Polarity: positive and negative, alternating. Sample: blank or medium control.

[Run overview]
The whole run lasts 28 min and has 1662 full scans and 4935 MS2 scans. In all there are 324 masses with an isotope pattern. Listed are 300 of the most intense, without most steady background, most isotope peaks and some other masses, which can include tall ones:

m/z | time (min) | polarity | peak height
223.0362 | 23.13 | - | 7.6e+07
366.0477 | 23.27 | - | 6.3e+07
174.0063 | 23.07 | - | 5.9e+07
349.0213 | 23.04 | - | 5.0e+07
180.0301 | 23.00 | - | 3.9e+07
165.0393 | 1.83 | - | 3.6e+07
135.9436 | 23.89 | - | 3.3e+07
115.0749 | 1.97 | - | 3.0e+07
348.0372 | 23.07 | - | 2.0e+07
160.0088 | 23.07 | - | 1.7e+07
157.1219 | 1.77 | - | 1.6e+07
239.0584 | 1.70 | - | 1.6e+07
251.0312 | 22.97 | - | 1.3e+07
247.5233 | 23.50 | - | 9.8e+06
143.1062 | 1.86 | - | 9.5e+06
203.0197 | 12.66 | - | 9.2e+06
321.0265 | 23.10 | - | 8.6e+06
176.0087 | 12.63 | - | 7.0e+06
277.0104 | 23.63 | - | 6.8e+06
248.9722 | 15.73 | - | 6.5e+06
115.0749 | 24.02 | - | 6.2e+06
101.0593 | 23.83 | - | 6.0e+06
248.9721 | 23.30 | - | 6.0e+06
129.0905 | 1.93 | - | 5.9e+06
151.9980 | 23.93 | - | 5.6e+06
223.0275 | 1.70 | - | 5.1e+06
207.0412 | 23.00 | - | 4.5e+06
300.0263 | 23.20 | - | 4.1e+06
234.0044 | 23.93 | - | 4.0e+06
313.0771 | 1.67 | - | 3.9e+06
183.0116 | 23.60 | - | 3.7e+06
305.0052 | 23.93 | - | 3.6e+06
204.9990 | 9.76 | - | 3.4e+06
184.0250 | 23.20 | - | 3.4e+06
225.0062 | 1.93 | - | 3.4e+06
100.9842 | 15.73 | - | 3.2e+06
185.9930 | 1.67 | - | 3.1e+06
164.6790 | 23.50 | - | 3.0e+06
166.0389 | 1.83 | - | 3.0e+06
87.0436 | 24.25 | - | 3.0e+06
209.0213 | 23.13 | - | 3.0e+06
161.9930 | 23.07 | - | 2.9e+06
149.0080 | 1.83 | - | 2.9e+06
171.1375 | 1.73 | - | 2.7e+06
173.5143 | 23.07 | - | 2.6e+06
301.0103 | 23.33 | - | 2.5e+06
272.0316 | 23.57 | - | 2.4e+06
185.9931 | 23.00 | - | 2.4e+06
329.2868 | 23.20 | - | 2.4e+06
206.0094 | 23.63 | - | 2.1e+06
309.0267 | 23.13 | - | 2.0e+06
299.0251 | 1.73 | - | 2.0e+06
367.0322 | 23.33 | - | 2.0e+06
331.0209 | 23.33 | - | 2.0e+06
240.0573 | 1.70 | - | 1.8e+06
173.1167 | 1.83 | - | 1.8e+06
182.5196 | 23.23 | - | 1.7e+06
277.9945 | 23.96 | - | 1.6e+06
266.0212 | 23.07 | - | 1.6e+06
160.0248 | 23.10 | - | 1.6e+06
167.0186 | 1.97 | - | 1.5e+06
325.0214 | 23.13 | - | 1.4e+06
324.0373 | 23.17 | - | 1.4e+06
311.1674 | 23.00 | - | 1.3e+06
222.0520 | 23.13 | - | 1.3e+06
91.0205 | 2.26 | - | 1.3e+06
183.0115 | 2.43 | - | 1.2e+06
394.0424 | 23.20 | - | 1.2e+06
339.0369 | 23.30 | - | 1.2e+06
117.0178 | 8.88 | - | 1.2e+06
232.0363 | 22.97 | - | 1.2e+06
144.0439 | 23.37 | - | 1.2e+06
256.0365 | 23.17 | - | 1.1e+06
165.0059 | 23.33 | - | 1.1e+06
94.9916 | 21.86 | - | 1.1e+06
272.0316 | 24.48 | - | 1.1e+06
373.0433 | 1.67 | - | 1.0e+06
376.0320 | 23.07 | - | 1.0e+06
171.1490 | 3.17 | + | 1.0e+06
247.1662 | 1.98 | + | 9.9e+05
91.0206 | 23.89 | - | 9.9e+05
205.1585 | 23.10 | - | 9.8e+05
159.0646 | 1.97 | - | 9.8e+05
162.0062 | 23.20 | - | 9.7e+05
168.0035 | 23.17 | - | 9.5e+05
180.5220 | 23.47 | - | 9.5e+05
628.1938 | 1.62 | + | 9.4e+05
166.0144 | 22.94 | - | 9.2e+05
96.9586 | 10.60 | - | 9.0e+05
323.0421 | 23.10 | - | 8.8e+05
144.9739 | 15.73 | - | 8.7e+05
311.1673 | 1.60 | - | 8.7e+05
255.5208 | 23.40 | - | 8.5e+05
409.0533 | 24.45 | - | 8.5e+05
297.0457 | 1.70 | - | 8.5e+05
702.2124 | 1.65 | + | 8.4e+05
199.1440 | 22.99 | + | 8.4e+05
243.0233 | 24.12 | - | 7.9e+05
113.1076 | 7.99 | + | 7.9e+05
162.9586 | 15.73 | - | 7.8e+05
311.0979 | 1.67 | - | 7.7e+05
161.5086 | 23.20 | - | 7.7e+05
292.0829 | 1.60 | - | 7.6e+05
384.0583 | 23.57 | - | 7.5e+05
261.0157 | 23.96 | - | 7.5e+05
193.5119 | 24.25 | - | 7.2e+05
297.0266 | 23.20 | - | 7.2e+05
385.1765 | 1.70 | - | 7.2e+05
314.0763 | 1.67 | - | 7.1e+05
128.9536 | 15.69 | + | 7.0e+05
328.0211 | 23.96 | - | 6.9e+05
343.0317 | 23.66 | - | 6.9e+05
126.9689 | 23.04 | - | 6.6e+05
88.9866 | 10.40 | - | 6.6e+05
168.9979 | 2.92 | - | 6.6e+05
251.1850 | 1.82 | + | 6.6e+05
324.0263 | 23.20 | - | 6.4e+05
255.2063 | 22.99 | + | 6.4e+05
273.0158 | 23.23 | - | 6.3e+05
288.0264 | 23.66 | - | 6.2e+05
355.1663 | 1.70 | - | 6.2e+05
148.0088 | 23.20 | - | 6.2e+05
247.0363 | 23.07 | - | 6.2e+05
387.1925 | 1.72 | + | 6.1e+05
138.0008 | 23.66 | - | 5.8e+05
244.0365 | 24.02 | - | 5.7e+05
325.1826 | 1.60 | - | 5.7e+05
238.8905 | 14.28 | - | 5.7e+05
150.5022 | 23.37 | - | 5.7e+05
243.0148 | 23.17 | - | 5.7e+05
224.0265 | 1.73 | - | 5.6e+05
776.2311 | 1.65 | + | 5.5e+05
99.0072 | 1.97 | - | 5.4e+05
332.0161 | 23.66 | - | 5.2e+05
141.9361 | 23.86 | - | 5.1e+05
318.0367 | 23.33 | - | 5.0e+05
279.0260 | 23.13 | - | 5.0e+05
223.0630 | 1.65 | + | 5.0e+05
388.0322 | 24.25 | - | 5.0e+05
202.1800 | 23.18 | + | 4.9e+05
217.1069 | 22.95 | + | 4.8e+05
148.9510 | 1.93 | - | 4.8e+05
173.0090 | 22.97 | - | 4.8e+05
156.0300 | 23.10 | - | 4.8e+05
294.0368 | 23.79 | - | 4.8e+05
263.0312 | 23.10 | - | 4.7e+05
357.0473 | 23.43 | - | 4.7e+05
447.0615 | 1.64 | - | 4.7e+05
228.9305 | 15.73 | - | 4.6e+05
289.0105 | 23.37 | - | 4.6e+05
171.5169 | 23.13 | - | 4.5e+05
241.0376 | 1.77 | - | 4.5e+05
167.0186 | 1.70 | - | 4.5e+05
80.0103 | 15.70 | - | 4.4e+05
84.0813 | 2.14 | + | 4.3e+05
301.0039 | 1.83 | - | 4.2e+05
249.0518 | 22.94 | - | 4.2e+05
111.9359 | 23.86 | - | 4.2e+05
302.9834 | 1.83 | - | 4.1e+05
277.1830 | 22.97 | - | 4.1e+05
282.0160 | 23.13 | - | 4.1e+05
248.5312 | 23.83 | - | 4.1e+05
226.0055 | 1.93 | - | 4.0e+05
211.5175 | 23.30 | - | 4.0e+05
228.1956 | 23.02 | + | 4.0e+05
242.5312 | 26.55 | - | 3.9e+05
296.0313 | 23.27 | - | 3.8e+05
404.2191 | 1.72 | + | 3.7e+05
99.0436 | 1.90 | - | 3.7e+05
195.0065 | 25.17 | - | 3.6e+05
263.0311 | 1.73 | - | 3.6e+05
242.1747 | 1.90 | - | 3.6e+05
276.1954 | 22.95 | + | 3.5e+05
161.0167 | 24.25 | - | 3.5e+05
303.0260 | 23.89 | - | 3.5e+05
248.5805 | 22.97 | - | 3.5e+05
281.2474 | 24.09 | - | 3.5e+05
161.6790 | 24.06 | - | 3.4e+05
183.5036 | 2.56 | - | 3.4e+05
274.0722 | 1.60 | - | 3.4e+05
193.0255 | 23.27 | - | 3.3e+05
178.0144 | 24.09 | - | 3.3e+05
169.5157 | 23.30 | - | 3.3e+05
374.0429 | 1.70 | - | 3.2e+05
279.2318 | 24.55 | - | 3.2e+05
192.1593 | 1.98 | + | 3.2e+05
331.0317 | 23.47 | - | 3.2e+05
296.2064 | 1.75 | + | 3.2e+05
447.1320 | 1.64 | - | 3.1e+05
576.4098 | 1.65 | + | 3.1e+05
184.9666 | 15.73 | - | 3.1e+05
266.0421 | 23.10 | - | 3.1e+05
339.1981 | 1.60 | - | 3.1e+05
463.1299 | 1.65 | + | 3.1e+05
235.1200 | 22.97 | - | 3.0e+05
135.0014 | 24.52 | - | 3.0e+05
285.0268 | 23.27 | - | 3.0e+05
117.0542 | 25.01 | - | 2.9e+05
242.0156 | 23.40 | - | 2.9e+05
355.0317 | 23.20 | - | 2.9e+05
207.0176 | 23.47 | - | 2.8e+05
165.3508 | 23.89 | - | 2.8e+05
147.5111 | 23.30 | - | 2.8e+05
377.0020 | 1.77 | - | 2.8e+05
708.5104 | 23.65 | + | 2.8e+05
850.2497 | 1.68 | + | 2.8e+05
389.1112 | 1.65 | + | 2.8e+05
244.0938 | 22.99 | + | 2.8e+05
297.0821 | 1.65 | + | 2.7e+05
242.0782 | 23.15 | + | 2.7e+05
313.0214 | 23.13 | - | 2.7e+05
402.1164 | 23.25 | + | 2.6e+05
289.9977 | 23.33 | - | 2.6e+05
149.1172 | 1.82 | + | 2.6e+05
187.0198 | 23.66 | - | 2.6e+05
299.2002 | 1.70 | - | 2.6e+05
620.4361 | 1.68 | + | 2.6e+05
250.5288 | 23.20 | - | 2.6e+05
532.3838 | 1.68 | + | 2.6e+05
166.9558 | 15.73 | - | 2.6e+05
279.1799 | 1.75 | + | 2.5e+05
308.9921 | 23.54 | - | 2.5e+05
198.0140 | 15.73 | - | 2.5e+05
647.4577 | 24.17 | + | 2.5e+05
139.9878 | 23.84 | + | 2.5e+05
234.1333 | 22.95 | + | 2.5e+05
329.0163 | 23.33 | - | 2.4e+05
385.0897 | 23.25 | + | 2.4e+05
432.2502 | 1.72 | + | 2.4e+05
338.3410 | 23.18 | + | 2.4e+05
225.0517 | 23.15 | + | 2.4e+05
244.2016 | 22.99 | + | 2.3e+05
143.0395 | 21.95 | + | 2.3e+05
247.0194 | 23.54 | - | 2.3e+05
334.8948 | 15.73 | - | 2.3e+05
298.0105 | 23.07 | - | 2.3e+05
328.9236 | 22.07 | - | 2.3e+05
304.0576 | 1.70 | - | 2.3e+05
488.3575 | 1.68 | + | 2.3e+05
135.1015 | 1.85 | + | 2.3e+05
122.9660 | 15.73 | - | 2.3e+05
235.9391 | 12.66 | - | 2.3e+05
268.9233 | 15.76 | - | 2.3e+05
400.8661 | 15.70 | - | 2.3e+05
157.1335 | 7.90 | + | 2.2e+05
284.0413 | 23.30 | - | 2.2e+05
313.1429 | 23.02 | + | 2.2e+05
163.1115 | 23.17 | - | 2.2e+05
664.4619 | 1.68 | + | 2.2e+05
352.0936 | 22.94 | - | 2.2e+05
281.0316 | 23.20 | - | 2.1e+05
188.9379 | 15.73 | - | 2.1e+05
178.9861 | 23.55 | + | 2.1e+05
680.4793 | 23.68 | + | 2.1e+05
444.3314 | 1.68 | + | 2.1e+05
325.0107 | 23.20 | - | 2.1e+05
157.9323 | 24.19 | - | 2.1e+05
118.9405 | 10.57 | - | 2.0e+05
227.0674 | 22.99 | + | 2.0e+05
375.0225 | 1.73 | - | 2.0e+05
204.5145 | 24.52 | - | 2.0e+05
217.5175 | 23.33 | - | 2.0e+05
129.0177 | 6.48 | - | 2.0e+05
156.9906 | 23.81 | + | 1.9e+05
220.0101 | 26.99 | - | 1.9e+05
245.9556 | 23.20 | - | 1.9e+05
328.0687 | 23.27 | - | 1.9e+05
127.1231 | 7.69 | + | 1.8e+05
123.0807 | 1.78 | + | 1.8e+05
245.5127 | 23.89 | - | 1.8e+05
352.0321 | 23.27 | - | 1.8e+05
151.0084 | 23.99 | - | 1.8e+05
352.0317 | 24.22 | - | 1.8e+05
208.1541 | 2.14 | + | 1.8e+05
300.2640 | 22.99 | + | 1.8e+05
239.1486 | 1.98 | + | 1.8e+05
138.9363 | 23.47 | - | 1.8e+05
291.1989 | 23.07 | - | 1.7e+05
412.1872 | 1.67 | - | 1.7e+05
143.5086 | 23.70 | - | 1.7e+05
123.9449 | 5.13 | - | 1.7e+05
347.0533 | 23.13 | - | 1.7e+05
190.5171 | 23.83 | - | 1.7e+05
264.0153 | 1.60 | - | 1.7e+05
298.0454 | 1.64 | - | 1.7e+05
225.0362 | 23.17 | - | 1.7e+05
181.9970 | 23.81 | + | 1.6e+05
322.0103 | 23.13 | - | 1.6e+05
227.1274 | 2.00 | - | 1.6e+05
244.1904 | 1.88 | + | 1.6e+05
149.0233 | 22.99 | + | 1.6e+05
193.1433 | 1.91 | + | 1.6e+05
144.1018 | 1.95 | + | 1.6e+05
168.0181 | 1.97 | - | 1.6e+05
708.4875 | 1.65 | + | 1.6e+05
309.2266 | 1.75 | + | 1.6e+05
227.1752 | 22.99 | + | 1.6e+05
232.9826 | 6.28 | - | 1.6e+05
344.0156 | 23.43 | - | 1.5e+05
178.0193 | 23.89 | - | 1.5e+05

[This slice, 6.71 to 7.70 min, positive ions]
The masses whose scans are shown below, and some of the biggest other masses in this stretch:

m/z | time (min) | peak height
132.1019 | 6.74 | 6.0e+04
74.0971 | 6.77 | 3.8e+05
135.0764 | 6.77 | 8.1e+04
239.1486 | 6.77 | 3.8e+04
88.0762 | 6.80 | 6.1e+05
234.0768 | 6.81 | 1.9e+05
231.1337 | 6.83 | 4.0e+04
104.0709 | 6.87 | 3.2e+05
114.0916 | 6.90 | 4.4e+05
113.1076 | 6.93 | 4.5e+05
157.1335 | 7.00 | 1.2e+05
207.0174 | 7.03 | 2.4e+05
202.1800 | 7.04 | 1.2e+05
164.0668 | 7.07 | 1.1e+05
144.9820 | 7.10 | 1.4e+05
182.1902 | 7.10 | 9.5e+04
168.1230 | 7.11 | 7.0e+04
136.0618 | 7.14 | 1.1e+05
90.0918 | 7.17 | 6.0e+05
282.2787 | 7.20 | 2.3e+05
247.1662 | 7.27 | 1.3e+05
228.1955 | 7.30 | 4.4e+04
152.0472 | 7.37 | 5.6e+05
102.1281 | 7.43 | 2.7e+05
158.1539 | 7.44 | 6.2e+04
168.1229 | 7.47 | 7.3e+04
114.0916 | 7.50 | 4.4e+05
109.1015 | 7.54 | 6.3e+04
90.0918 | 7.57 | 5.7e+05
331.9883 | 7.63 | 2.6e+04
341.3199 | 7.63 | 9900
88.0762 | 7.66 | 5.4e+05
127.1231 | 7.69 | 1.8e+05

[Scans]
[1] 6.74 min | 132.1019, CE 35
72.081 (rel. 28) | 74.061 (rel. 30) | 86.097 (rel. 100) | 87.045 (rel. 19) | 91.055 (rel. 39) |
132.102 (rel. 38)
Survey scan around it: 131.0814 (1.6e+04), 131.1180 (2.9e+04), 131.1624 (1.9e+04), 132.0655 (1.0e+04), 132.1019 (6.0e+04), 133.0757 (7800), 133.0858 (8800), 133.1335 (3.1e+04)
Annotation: C6H14NO2+; most likely C6H13NO2 as [M+H]+. No structure assigned. Class: Carboxylic acids and derivatives.
Chance of each structure for C6H13NO2 [M+H]+:
Leucine, CC(C)CC(N)C(=O)O: 26%
other: 74%
Peaks:
132.102: C6H14NO2+ precursor
87.045: C4H7O2+ loss of C2H7N
86.097: C5H12N+ loss of CH2O2
74.061: C3H8NO+ loss of C3H6O
72.081: C4H10N+ loss of C2H4O2

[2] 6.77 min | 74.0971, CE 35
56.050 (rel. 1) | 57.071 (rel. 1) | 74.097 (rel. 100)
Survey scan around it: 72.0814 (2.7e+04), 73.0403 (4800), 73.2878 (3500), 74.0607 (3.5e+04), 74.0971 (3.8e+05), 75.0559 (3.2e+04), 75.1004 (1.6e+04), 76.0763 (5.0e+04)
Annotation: Best ion formula, uncertain: C4H12N+.

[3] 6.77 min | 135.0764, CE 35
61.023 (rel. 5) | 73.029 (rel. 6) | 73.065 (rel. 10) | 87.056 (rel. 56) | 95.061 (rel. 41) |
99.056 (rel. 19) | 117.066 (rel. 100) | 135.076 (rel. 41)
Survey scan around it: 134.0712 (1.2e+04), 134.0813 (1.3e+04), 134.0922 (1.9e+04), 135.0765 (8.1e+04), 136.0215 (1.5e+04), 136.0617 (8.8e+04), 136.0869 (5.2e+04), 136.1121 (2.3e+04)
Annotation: C4H11N2O3+; most likely C4H10N2O3 as [M+H]+. No structure assigned.
Peaks:
135.076: C4H11N2O3+ precursor
117.066: C4H9N2O2+ loss of H2O
99.056: C4H7N2O+ loss of 2 H2O
87.056: C3H7N2O+ loss of CH4O2
73.029: C3H5O2+ loss of CH6N2O

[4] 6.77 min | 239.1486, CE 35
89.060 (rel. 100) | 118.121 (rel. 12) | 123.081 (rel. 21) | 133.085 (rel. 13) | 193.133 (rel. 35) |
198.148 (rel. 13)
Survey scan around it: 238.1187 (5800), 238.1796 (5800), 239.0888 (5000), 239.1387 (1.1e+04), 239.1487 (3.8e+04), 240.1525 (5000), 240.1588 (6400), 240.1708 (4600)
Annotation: C10H23O6+; most likely C10H22O6 as [M+H]+. No structure assigned.
Peaks:
133.085: C6H13O3+
123.081: C8H11O+
89.060: C4H9O2+

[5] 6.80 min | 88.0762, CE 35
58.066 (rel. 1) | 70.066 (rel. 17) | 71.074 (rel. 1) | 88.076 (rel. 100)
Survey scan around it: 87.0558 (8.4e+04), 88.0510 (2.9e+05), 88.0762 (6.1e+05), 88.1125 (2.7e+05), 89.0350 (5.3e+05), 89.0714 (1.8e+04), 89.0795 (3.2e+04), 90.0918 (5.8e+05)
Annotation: Best ion formula, uncertain: C4H10NO+.
Chance of each structure for C4H9NO [M+H]+:
2-(1-Aziridinyl)ethanol, OCCN1CC1: 25%
3-aminobut-3-en-2-ol, C=C(N)C(C)O: 9%
3-amino-2-methylprop-2-en-1-ol, CC(=CN)CO: 7%
other: 59%
Peaks:
88.076: C4H10NO+ precursor
70.066: C4H8N+ loss of H2O

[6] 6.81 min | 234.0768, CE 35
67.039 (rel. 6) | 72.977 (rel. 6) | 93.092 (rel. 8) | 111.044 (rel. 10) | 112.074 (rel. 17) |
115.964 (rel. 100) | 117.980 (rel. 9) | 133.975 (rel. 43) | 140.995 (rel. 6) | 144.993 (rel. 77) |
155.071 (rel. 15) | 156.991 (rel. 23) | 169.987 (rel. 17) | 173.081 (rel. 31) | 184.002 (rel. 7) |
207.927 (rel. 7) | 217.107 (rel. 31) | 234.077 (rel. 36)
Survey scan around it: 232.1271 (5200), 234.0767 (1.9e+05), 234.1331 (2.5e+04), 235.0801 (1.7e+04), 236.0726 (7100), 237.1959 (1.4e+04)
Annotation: The ion is C7H17NNaO4S+. Another ion of the same compound would help confirm this. Some main peaks are unassigned, so the spectrum may be mixed.

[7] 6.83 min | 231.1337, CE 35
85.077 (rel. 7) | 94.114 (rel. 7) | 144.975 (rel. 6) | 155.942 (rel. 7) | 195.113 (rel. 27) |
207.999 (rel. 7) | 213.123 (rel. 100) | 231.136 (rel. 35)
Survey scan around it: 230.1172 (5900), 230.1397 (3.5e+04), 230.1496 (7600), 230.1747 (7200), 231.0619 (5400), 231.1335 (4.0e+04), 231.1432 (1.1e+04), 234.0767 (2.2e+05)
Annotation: Best ion formula, uncertain: C10H19N2O4+.
Peaks:
231.136: C10H19N2O4+ precursor
213.123: C10H17N2O3+ loss of H2O
195.113: C10H15N2O2+ loss of 2 H2O
85.077: C4H9N2+

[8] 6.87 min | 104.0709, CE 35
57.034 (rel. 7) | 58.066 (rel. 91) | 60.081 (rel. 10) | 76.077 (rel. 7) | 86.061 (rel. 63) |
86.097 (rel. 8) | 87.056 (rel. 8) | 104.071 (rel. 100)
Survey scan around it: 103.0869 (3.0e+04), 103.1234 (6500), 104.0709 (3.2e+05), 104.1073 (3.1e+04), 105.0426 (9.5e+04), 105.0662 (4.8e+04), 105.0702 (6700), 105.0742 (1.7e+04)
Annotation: Tentatively 3-aminoisobutanoic acid, CC(CN)C(=O)O or a related isomer (C4H9NO2, [M+H]+).
Chance of each structure for C4H9NO2 [M+H]+:
3-aminoisobutanoic acid, CC(CN)C(=O)O: 35%
other: 65%
Peaks:
104.071: C4H10NO2+ precursor
86.061: C4H8NO+ loss of H2O
76.077: C3H10NO+ loss of CO
60.081: C3H10N+ loss of CO2
58.066: C3H8N+ loss of CH2O2
57.034: C3H5O+ loss of CH5NO

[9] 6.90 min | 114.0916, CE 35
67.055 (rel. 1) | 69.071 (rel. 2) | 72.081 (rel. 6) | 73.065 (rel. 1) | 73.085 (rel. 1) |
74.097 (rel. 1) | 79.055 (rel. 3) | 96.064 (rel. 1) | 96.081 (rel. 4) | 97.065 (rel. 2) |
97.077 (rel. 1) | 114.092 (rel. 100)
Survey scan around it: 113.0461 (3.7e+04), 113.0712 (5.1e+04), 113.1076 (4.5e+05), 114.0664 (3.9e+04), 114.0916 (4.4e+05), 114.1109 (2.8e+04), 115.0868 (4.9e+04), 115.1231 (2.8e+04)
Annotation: Tentatively Caprolactam, OC1=NCCCCC1 (C6H11NO, [M+H]+).
Chance of each structure for C6H11NO [M+H]+:
Caprolactam, OC1=NCCCCC1: 67%
other: 33%
Peaks:
114.092: C6H12NO+ precursor
97.065: C6H9O+ loss of NH3
96.081: C6H10N+ loss of H2O
79.055: C6H7+ loss of H2O + NH3
73.065: C4H9O+ loss of C2H3N
72.081: C4H10N+ loss of C2H2O
69.071: C5H9+ loss of CH3NO
67.055: C5H7+ loss of CH5NO

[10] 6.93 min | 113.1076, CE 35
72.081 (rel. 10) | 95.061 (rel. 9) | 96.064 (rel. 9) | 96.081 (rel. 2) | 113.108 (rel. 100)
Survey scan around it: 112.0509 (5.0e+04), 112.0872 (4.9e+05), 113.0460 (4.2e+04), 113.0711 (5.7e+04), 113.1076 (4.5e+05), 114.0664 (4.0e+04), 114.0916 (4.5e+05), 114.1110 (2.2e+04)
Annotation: The ion is C6H13N2+.

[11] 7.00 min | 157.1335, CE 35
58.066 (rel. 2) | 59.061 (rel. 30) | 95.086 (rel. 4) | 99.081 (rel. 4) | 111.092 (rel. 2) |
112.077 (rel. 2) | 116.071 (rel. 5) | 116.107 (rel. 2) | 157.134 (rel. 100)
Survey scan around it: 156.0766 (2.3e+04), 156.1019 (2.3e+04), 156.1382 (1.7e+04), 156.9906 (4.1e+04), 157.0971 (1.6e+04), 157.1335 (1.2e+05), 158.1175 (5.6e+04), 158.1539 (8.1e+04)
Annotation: C8H17N2O+; most likely C8H16N2O as [M+H]+. No structure assigned.
Peaks:
157.134: C8H17N2O+ precursor
116.107: C6H14NO+ loss of C2H3N
112.077: C6H10NO+ loss of C2H7N
111.092: C6H11N2+ loss of C2H6O
99.081: C6H11O+ loss of C2H6N2
95.086: C7H11+ loss of CH6N2O
59.061: C2H7N2+ loss of C6H10O
58.066: C3H8N+ loss of C5H9NO

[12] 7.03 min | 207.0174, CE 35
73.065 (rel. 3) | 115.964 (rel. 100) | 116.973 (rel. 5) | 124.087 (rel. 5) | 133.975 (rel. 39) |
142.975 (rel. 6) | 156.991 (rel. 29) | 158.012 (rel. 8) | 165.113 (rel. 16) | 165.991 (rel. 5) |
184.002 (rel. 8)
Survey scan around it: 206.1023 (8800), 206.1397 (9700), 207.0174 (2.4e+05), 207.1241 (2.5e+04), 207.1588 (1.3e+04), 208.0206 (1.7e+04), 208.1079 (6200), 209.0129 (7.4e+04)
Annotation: Likely inorganic or metal-containing ion.

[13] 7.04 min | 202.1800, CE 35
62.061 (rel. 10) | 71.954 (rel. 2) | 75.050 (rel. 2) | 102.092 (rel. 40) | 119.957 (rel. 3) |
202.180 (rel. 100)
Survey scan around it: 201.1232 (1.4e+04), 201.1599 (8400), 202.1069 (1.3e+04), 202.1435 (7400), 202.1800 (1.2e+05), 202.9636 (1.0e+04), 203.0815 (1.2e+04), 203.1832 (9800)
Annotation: Tentatively 4-Hydroxy-1-(2-hydroxyethyl)-2,2,6,6-tetramethylpiperidine, CC1(C)CC(O)CC(C)(C)N1CCO (C11H23NO2, [M+H]+).
Chance of each structure for C11H23NO2 [M+H]+:
4-Hydroxy-1-(2-hydroxyethyl)-2,2,6,6-tetramethylpiperidine, CC1(C)CC(O)CC(C)(C)N1CCO: 65%
other: 35%
Peaks:
202.180: C11H24NO2+ precursor
102.092: C5H12NO+
62.061: C2H8NO+

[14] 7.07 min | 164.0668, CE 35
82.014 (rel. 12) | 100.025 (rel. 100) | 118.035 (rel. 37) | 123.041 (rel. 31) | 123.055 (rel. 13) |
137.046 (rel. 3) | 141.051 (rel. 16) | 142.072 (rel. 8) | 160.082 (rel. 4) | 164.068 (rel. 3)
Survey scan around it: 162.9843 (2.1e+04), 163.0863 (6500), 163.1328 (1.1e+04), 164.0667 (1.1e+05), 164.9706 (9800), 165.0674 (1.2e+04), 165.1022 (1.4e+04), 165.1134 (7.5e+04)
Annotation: Reads as magnesium adduct ion (MgC6H10N3O+).

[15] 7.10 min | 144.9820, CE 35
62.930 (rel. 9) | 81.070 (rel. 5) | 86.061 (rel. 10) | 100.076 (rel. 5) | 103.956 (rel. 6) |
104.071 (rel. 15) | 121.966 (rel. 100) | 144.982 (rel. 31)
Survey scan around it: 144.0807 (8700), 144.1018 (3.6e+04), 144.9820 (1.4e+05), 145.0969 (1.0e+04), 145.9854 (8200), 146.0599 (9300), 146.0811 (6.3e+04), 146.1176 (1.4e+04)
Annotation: Likely inorganic or metal-containing ion. This scan alone may not settle the call.

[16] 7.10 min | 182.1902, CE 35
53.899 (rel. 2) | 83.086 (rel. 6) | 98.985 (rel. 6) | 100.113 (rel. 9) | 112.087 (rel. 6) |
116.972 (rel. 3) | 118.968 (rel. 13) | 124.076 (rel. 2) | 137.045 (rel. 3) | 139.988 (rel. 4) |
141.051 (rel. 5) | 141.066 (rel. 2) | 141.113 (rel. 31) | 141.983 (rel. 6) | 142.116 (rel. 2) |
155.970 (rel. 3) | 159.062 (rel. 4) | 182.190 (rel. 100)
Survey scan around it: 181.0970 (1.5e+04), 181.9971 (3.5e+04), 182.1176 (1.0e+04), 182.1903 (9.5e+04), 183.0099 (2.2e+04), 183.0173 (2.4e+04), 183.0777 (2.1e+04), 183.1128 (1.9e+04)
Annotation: Best ion formula, uncertain: C12H24N+.

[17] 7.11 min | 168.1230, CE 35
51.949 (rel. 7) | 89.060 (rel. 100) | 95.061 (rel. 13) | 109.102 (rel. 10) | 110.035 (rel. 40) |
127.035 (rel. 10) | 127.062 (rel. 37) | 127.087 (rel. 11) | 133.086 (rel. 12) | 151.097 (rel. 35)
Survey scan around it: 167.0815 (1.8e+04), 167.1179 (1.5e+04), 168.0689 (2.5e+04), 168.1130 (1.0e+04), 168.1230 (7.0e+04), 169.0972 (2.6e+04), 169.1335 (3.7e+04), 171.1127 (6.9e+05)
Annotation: C6H18NO4+; most likely C6H14O4 as [M+NH4]+. No structure assigned.
Chance of each structure for C6H14O4 [M+NH4]+:
Triethylene glycol, OCCOCCOCCO: 51%
other: 49%
Peaks:
151.097: C6H15O4+ loss of NH3
133.086: C6H13O3+ loss of H2O + NH3
89.060: C4H9O2+

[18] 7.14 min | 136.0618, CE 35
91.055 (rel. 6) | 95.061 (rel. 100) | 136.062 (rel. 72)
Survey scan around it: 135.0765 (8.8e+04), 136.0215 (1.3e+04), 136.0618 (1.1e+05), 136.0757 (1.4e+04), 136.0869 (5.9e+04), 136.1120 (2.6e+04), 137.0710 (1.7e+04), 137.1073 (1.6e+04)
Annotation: Best ion formula, uncertain: C5H6N5+. This spectrum alone may not be enough to confirm it. The spectrum may be mixed.

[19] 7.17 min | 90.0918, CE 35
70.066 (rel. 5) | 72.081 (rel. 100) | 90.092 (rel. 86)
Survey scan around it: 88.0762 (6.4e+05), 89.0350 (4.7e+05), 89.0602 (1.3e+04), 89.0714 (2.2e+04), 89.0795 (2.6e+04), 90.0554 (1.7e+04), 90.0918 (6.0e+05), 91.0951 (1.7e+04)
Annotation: Tentatively Dimethylethanolamine, CN(C)CCO or a related isomer (C4H11NO, [M+H]+).
Chance of each structure for C4H11NO [M+H]+:
Dimethylethanolamine, CN(C)CCO: 45%
other: 55%
Peaks:
90.092: C4H12NO+ precursor
72.081: C4H10N+ loss of H2O

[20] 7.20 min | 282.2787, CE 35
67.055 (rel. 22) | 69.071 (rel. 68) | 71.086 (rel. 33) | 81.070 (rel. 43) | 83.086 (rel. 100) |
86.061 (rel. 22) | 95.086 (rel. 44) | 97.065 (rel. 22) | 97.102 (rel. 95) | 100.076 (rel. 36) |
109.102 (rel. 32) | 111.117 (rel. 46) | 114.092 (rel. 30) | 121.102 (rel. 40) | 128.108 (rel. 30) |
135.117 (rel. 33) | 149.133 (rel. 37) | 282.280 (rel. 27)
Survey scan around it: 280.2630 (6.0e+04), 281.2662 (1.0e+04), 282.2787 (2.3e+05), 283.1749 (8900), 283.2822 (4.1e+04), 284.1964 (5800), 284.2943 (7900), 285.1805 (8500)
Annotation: C18H36NO+; most likely C18H35NO as [M+H]+. No structure assigned.
Peaks:
282.280: C18H36NO+ precursor
149.133: C11H17+
135.117: C10H15+
128.108: C7H14NO+
121.102: C9H13+
114.092: C6H12NO+
111.117: C8H15+
109.102: C8H13+
100.076: C5H10NO+
97.102: C7H13+
97.065: C6H9O+
95.086: C7H11+
86.061: C4H8NO+
83.086: C6H11+
81.070: C6H9+
71.086: C5H11+
69.071: C5H9+
67.055: C5H7+

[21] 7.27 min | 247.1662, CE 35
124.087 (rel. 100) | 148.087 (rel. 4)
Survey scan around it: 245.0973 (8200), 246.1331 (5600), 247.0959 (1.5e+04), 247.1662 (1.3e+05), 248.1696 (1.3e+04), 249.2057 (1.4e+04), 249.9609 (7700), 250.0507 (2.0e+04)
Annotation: Best ion formula, uncertain: C12H19N6+. This spectrum alone may not be enough to confirm it.
Peaks:
148.087: C8H10N3+ loss of C4H9N3
124.087: C6H10N3+

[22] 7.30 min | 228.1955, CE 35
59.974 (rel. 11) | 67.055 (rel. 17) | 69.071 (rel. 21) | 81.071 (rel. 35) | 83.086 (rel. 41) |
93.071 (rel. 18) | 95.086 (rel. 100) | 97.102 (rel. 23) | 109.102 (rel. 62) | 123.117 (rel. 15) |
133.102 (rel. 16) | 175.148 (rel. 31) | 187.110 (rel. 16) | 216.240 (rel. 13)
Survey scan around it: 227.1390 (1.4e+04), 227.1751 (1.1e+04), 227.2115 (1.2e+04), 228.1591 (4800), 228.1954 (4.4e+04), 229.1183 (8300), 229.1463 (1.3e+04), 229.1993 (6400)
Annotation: The ion is C13H26NO2+. This scan alone may not settle the call.
Peaks:
175.148: C13H19+ loss of 2 H2O + NH3
133.102: C10H13+
123.117: C9H15+
109.102: C8H13+
97.102: C7H13+
95.086: C7H11+
93.071: C7H9+
83.086: C6H11+
81.071: C6H9+
69.071: C5H9+
67.055: C5H7+

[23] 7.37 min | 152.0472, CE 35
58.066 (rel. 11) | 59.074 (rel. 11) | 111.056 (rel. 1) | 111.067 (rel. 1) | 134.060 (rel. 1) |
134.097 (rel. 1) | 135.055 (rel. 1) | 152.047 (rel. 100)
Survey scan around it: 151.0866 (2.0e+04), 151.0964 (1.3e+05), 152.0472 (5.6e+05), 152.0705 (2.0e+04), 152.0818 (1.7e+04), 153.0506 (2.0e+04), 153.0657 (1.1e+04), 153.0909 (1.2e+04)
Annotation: Tentatively Caprolactam, OC1=NCCCCC1 (C6H11NO, [M+K]+). Another ion of the same compound would help confirm this.
Peaks:
152.047: C6H11KNO+ precursor
58.066: C3H8N+ loss of C3H3KO

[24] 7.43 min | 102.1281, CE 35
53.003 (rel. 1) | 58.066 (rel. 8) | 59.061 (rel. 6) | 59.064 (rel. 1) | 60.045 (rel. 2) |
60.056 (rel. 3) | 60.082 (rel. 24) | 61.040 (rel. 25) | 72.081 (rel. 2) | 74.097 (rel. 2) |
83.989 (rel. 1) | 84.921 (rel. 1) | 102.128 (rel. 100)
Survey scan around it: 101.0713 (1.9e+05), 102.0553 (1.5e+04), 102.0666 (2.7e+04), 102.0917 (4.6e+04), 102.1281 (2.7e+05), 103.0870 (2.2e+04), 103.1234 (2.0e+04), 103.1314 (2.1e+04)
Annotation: Best ion formula, uncertain: C6H16N+. This spectrum alone may not be enough to confirm it.

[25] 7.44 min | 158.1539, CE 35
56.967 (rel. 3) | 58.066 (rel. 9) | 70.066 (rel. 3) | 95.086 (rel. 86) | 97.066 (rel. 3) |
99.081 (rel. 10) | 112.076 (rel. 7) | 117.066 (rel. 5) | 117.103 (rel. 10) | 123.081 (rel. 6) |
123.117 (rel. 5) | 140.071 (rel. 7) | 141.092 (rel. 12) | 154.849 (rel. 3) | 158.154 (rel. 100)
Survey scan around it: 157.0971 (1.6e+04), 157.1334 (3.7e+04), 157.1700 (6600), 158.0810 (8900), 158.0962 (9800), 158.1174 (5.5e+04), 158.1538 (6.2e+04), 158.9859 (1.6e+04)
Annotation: Best ion formula, uncertain: C9H20NO+. This spectrum alone may not be enough to confirm it. The spectrum may be mixed.
Chance of each structure for C9H19NO [M+H]+:
2,2,6,6-Tetramethyl-4-piperidinol, CC1(C)CC(O)CC(C)(C)N1: 39%
6-ethyl-2,2-dimethylpiperidin-4-ol, CCC1CC(O)CC(C)(C)N1: 3%
other: 58%
Peaks:
158.154: C9H20NO+ precursor
123.117: C9H15+ loss of H2O + NH3
99.081: C6H11O+ loss of C3H9N
95.086: C7H11+
58.066: C3H8N+

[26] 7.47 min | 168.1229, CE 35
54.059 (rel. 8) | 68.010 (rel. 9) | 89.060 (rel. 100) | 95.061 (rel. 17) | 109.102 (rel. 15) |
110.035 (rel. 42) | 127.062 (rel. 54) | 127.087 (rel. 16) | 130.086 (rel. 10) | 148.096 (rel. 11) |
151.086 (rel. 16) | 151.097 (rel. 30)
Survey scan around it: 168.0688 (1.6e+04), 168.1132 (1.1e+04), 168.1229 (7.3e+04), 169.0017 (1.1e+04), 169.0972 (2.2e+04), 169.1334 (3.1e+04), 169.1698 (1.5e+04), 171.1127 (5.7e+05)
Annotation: Tentatively Triethylene glycol, OCCOCCOCCO or a related isomer (C6H14O4, [M+NH4]+).

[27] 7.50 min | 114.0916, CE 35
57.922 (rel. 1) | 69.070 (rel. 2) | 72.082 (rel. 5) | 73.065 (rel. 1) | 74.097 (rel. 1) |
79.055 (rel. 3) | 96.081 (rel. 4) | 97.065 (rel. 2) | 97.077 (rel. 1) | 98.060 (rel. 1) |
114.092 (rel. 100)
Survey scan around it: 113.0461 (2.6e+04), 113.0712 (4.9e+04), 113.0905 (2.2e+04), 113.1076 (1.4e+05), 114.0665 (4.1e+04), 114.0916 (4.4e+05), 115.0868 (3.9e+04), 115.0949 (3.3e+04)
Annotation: Tentatively Caprolactam, OC1=NCCCCC1 (C6H11NO, [M+H]+).
Chance of each structure for C6H11NO [M+H]+:
Caprolactam, OC1=NCCCCC1: 68%
other: 32%
Peaks:
114.092: C6H12NO+ precursor
98.060: C5H8NO+ loss of CH4
97.065: C6H9O+ loss of NH3
96.081: C6H10N+ loss of H2O
79.055: C6H7+ loss of H2O + NH3
73.065: C4H9O+ loss of C2H3N
72.082: C4H10N+ loss of C2H2O
69.070: C5H9+ loss of CH3NO

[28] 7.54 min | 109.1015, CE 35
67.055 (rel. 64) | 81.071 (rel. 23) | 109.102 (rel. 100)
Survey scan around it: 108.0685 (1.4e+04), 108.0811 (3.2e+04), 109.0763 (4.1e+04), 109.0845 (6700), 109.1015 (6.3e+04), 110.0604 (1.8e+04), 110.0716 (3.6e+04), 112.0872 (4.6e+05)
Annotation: The ion is C8H13+.
Peaks:
109.102: C8H13+ precursor
81.071: C6H9+ loss of C2H4
67.055: C5H7+ loss of C3H6

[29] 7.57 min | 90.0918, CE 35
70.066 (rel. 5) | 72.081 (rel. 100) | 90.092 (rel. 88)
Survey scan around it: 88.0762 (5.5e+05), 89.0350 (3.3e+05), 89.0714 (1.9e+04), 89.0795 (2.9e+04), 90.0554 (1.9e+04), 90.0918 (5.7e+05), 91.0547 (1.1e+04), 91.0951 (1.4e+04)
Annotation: Tentatively Dimethylethanolamine, CN(C)CCO or a related isomer (C4H11NO, [M+H]+). Class: Organonitrogen compounds.
Chance of each structure for C4H11NO [M+H]+:
Dimethylethanolamine, CN(C)CCO: 23%
other: 77%
Peaks:
90.092: C4H12NO+ precursor
72.081: C4H10N+ loss of H2O

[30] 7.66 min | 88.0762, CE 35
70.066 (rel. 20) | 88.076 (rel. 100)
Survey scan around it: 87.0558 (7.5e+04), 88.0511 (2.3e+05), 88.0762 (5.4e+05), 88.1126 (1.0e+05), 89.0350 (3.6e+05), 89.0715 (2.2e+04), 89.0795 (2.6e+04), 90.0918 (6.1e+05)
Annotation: C4H10NO+; most likely C4H9NO as [M+H]+. No structure assigned.
Chance of each structure:
2-(1-Aziridinyl)ethanol, OCCN1CC1 as [M+H]+: 9%
Morpholine, C1COCCN1 as [M+H]+: 6%
Diethanolamine, OCCNCCO as [M+H-H2O]+: 5%
pyrrolidin-3-ol, OC1CCNC1 as [M+H]+: 4%
other: 76%
Peaks:
88.076: C4H10NO+ precursor
70.066: C4H8N+ loss of H2O

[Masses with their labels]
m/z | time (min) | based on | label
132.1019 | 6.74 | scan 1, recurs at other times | probably C6H13NO2 [M+H]+ (perhaps background, or a peak's tail)
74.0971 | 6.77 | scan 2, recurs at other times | tentatively C4H12N+ (perhaps background, or a peak's tail)
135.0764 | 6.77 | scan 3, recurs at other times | probably C4H10N2O3 [M+H]+ (perhaps background, or a peak's tail)
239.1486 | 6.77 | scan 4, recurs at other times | probably C10H22O6 [M+H]+ (perhaps background, or a peak's tail)
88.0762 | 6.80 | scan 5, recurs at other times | tentatively C4H10NO+ (perhaps background, or a peak's tail)
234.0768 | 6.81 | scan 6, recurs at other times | probably C7H17NNaO4S+ (the spectrum may be mixed) (perhaps background, or a peak's tail)
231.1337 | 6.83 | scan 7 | tentatively C10H19N2O4+
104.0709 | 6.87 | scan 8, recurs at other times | tentatively 3-aminoisobutanoic acid or an isomer, C4H9NO2 [M+H]+ (perhaps background, or a peak's tail)
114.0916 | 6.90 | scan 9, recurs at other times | tentatively Caprolactam, C6H11NO [M+H]+, usually a lab contaminant (perhaps background, or a peak's tail)
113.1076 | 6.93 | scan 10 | probably C6H13N2+
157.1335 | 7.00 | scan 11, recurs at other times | probably C8H16N2O [M+H]+ (perhaps background, or a peak's tail)
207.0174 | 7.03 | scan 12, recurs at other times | probably an inorganic or metal-containing ion (perhaps background, or a peak's tail)
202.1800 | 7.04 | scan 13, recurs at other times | tentatively 4-Hydroxy-1-(2-hydroxyethyl)-2,2,6,6-tetramethylpiperidine, C11H23NO2 [M+H]+, usually a lab contaminant (perhaps background, or a peak's tail)
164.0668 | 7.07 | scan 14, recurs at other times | probably a magnesium adduct ion (perhaps background, or a peak's tail)
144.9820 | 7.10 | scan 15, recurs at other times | probably an inorganic or metal-containing ion (perhaps background, or a peak's tail)
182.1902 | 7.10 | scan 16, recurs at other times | tentatively C12H24N+ (perhaps background, or a peak's tail)
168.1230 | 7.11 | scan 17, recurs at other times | probably C6H14O4 [M+NH4]+ (perhaps background, or a peak's tail)
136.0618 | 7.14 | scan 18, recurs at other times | tentatively C5H6N5+ (the spectrum may be mixed) (perhaps background, or a peak's tail)
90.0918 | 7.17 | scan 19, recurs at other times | tentatively Dimethylethanolamine or an isomer, C4H11NO [M+H]+ (perhaps background, or a peak's tail)
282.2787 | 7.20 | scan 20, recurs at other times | probably C18H35NO [M+H]+ (perhaps background, or a peak's tail)
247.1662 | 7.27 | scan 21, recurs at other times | tentatively C12H19N6+ (perhaps background, or a peak's tail)
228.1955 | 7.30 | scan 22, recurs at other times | probably C13H26NO2+ (perhaps background, or a peak's tail)
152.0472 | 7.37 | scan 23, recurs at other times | tentatively Caprolactam, C6H11NO [M+K]+, usually a lab contaminant (perhaps background, or a peak's tail)
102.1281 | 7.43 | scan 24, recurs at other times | tentatively C6H16N+ (perhaps background, or a peak's tail)
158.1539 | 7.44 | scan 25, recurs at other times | tentatively C9H20NO+ (the spectrum may be mixed) (perhaps background, or a peak's tail)
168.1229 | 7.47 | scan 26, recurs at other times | tentatively Triethylene glycol or an isomer, C6H14O4 [M+NH4]+, usually a lab contaminant (perhaps background, or a peak's tail)
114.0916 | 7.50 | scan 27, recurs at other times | tentatively Caprolactam, C6H11NO [M+H]+, usually a lab contaminant (perhaps background, or a peak's tail)
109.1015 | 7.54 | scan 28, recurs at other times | C8H13+ (perhaps background, or a peak's tail)
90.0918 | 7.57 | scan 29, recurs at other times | tentatively Dimethylethanolamine or an isomer, C4H11NO [M+H]+ (perhaps background, or a peak's tail)
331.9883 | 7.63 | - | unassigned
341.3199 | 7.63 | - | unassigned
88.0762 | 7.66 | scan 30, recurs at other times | probably C4H9NO [M+H]+ (perhaps background, or a peak's tail)
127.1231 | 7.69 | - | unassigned